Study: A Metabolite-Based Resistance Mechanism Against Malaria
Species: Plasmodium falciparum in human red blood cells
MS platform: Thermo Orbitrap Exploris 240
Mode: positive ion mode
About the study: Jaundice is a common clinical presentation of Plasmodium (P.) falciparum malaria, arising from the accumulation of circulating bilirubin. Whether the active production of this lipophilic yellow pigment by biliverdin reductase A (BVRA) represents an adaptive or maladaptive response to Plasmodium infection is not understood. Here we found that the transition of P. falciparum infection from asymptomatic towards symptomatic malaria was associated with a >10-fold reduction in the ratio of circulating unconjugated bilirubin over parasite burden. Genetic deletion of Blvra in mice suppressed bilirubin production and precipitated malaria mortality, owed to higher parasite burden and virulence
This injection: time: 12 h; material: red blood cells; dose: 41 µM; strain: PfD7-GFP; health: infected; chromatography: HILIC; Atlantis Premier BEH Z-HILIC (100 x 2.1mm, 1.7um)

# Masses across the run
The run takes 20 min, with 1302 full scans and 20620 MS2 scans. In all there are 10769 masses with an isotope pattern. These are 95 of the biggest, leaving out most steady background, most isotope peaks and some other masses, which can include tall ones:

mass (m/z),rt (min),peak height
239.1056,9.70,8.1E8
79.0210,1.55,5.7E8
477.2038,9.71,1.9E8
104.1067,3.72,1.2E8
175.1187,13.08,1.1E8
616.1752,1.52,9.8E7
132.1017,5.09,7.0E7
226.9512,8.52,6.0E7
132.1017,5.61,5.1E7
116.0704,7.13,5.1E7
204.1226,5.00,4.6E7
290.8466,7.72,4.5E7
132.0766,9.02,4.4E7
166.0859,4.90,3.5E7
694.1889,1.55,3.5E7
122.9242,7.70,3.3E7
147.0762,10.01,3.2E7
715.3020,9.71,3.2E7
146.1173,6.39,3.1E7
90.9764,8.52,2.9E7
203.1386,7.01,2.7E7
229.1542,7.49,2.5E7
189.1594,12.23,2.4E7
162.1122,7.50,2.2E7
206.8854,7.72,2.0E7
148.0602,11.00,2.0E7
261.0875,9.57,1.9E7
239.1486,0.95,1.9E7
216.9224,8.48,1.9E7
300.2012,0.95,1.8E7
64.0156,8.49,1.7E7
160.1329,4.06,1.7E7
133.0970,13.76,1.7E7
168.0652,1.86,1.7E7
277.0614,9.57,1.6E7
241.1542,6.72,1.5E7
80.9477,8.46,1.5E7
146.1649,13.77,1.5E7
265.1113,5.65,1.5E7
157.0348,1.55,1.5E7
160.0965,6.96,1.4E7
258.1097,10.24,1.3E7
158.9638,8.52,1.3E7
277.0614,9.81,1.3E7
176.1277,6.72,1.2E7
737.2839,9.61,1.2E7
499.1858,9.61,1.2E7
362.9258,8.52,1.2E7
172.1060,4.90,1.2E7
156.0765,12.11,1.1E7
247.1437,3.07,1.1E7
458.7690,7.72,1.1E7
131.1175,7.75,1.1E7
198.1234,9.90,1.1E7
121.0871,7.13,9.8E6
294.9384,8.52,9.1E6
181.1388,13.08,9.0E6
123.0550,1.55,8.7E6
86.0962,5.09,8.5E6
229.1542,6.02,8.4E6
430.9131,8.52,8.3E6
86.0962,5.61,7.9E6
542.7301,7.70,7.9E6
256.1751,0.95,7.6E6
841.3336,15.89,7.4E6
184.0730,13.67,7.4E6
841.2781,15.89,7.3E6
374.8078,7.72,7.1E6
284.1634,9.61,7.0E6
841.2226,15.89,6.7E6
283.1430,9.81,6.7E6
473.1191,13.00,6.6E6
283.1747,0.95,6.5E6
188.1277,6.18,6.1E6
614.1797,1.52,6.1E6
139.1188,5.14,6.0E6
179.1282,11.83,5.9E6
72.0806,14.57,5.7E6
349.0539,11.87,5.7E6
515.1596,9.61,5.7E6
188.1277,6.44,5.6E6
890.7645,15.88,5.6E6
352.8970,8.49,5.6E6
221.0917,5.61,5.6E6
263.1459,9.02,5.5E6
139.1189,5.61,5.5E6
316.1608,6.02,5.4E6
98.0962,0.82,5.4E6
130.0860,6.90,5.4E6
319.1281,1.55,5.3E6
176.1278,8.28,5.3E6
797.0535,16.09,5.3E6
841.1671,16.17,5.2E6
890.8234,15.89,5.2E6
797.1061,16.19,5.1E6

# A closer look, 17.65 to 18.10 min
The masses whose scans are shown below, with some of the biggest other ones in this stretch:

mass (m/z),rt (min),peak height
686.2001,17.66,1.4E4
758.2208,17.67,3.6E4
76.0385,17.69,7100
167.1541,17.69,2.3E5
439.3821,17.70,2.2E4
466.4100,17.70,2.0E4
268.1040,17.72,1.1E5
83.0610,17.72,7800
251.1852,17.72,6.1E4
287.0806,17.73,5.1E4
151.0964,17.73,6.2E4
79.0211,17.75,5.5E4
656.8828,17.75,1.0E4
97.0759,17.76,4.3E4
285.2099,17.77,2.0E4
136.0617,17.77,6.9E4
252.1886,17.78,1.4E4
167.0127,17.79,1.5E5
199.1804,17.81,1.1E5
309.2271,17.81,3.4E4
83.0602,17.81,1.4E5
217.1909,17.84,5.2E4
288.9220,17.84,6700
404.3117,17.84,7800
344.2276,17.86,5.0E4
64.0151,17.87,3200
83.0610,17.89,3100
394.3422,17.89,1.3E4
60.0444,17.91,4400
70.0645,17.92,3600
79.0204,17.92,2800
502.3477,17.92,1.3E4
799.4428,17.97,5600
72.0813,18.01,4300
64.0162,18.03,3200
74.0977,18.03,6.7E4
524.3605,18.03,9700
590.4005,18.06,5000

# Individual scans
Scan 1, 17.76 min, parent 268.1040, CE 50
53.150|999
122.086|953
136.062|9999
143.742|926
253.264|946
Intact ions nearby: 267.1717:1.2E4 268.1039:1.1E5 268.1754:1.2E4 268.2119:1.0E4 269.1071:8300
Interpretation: The ion is C10H14N5O4+. This scan alone may not settle the call.
Peak formulas, by exact mass: 136.062 C5H6N5+
Chance of each structure for C10H13N5O4 [M+H]+: 2-(hydroxymethyl)-5-(2-imino-1H-purin-9-yl)oxolane-3,4-diol, N=c1nc2c(c[nH]1)ncn2C1OC(CO)C(O)C1O 12%; Adenosine, Nc1ncnc2c1ncn2C1OC(CO)C(O)C1O 4%; 2-(6-aminopurin-9-yl)oxane-3,4,5-triol, Nc1ncnc2c1ncn2C1OCC(O)C(O)C1O 4%; none of these 80%

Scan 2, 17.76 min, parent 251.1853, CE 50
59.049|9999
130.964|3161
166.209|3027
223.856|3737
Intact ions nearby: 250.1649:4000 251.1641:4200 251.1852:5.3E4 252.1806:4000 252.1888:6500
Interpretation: The ion is C12H27O5+. This scan alone may not settle the call.
Peak formulas, by exact mass: 59.049 C3H7O+
Chance of each structure for C12H26O5 [M+H]+: Tetrapropylene glycol, CC(O)COC(C)COC(C)COC(C)CO 12%; CC(O)COC(C)COCC(C)OCC(C)O 3%; none of these 85%

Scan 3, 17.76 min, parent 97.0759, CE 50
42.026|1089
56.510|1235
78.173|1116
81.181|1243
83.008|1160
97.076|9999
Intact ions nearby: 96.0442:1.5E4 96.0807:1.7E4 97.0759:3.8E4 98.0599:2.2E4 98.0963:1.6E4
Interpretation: Tentative composition C5H9N2+. This ion alone may not settle the call.

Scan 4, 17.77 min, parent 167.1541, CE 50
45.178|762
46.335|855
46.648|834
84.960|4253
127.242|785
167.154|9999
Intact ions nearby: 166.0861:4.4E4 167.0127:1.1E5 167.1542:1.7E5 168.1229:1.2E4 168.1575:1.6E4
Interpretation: Tentative composition C10H19N2+. This scan alone may not settle the call.

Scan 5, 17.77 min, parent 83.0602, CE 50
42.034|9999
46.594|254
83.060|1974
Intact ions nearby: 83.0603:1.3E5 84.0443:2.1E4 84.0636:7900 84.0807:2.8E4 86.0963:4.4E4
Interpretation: The ion is C4H7N2+. This scan alone may not settle the call.
Peak formulas, by exact mass: 42.034 C2H4N+ loss of C2H3N; 83.060 C4H7N2+ precursor

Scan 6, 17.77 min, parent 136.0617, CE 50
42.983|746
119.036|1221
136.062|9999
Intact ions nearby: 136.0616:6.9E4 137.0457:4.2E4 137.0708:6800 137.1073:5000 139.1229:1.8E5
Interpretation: The ion is C5H6N5+. This scan alone may not settle the call.
Peak formulas, by exact mass: 119.036 C5H3N4+ loss of NH3; 136.062 C5H6N5+ precursor

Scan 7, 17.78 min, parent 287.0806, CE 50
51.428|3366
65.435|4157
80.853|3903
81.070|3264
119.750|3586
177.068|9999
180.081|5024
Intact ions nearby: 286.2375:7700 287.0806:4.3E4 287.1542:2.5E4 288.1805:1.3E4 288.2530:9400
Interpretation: [M+H]+ of C9H20O6P2, probably CCC1(COP(C)(=O)OC)COP(C)(=O)OC1.

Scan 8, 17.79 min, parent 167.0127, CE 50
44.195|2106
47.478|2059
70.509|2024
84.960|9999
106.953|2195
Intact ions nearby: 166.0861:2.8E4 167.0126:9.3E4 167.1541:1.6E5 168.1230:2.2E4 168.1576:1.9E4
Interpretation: Probably not a sample metabolite as such: calcium adduct ion, CaC5H7N2O2+. This scan alone may not settle the call. The spectrum may be mixed.

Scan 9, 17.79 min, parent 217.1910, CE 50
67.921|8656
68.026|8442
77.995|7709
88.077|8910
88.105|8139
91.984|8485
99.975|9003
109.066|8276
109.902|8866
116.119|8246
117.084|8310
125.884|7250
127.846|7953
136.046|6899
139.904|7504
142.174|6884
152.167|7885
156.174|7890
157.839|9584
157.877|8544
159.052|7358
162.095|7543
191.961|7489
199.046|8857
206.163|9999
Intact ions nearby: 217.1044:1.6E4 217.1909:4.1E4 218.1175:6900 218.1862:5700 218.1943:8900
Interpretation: Tentative composition C11H25N2O2+. This ion alone may not settle the call. Much of the strong signal is not assigned to this ion.

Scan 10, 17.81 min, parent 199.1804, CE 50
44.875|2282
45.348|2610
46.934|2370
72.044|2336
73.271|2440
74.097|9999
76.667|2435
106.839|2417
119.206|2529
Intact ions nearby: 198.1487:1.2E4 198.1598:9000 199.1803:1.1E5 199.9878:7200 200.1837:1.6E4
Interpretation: Tentative composition C11H23N2O+. Much of the strong signal is not assigned to this ion.

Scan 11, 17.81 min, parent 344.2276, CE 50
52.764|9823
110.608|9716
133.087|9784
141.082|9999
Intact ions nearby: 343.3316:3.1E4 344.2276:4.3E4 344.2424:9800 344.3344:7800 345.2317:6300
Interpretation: Tentative composition C14H34NO8+. This scan alone may not settle the call. Much of the strong signal is not assigned to this ion.

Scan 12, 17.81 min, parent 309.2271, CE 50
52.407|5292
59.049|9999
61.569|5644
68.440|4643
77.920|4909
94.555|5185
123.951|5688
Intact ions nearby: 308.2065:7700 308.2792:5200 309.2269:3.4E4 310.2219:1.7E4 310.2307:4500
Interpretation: Tentative composition C15H33O6+. This scan alone may not settle the call. Much of the strong signal is not assigned to this ion.

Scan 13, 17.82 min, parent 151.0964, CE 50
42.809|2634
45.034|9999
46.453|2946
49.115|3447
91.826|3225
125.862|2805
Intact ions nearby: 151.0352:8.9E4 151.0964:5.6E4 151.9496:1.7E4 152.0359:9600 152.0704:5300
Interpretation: The ion is C6H15O4+. This scan alone may not settle the call. Much of the strong signal is not assigned to this ion. The spectrum may be mixed.

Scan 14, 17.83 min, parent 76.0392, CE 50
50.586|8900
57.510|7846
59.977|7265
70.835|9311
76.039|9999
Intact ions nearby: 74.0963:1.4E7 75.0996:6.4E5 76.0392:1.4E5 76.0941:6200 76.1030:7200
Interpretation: Tentative composition C2H6NO2+. This scan alone may not settle the call. Much of the strong signal is not assigned to this ion.

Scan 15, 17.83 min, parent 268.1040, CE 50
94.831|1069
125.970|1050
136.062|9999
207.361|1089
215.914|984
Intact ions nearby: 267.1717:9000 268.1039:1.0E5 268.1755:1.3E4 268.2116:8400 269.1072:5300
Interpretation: The ion is C10H14N5O4+. This scan alone may not settle the call.
Peak formulas, by exact mass: 136.062 C5H6N5+
Chance of each structure for C10H13N5O4 [M+H]+: 2-(hydroxymethyl)-5-(2-imino-1H-purin-9-yl)oxolane-3,4-diol, N=c1nc2c(c[nH]1)ncn2C1OC(CO)C(O)C1O 12%; Adenosine, Nc1ncnc2c1ncn2C1OC(CO)C(O)C1O 4%; 2-(6-aminopurin-9-yl)oxane-3,4,5-triol, Nc1ncnc2c1ncn2C1OCC(O)C(O)C1O 4%; none of these 80%

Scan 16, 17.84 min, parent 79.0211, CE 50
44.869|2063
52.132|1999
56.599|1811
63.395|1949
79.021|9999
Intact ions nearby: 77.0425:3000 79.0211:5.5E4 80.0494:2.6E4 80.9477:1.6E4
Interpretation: The ion is C2H7OS+. This scan alone may not settle the call.

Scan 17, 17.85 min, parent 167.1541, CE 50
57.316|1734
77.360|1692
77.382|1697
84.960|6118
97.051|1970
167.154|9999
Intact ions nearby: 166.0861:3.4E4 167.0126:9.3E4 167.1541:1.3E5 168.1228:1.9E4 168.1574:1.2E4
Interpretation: Tentative composition C10H19N2+. This scan alone may not settle the call. Much of the strong signal is not assigned to this ion.

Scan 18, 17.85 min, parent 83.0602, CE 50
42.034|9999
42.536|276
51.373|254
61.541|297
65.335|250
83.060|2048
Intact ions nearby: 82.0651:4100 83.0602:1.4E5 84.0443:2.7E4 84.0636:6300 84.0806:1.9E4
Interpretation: The ion is C4H7N2+. This scan alone may not settle the call.
Peak formulas, by exact mass: 42.034 C2H4N+ loss of C2H3N; 83.060 C4H7N2+ precursor

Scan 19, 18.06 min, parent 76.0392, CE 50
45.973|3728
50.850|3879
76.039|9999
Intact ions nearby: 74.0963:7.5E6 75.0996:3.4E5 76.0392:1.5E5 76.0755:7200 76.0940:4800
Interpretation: Tentative composition C2H6NO2+. This scan alone may not settle the call.

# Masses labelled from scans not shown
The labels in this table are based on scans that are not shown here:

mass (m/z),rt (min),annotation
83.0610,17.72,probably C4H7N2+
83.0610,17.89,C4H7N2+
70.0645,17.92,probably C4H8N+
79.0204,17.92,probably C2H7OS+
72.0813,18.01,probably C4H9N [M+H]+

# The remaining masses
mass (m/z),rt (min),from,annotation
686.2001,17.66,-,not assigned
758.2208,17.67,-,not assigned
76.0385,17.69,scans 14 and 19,tentatively C2H6NO2+ (the spectrum may be mixed)
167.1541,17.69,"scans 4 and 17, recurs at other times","tentatively C10H19N2+ (perhaps background, or a peak's tail)"
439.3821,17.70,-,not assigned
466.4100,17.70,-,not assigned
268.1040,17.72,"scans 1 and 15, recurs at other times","probably C10H14N5O4+ (perhaps background, or a peak's tail)"
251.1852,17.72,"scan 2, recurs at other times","probably C12H27O5+ (perhaps background, or a peak's tail)"
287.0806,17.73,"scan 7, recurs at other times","likely CCC1(COP(C)(=O)OC)COP(C)(=O)OC1, C9H20O6P2 [M+H]+, usually a lab contaminant (perhaps background, or a peak's tail)"
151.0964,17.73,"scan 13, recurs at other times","probably C6H15O4+ (the spectrum may be mixed) (perhaps background, or a peak's tail)"
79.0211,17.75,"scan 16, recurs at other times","probably C2H7OS+ (perhaps background, or a peak's tail)"
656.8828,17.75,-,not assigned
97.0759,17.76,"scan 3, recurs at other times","tentatively C5H9N2+ (perhaps background, or a peak's tail)"
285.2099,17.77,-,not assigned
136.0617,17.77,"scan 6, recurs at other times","probably C5H6N5+ (perhaps background, or a peak's tail)"
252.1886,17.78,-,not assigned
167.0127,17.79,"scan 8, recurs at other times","probably a calcium adduct ion (perhaps background, or a peak's tail)"
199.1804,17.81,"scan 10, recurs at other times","tentatively C11H23N2O+ (the spectrum may be mixed) (perhaps background, or a peak's tail)"
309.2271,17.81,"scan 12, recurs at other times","tentatively C15H33O6+ (the spectrum may be mixed) (perhaps background, or a peak's tail)"
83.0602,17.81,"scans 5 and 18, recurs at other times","probably C4H7N2+ (perhaps background, or a peak's tail)"
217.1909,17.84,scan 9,tentatively C11H25N2O2+ (the spectrum may be mixed)
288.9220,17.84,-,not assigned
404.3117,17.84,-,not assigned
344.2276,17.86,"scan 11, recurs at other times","tentatively C14H34NO8+ (the spectrum may be mixed) (perhaps background, or a peak's tail)"
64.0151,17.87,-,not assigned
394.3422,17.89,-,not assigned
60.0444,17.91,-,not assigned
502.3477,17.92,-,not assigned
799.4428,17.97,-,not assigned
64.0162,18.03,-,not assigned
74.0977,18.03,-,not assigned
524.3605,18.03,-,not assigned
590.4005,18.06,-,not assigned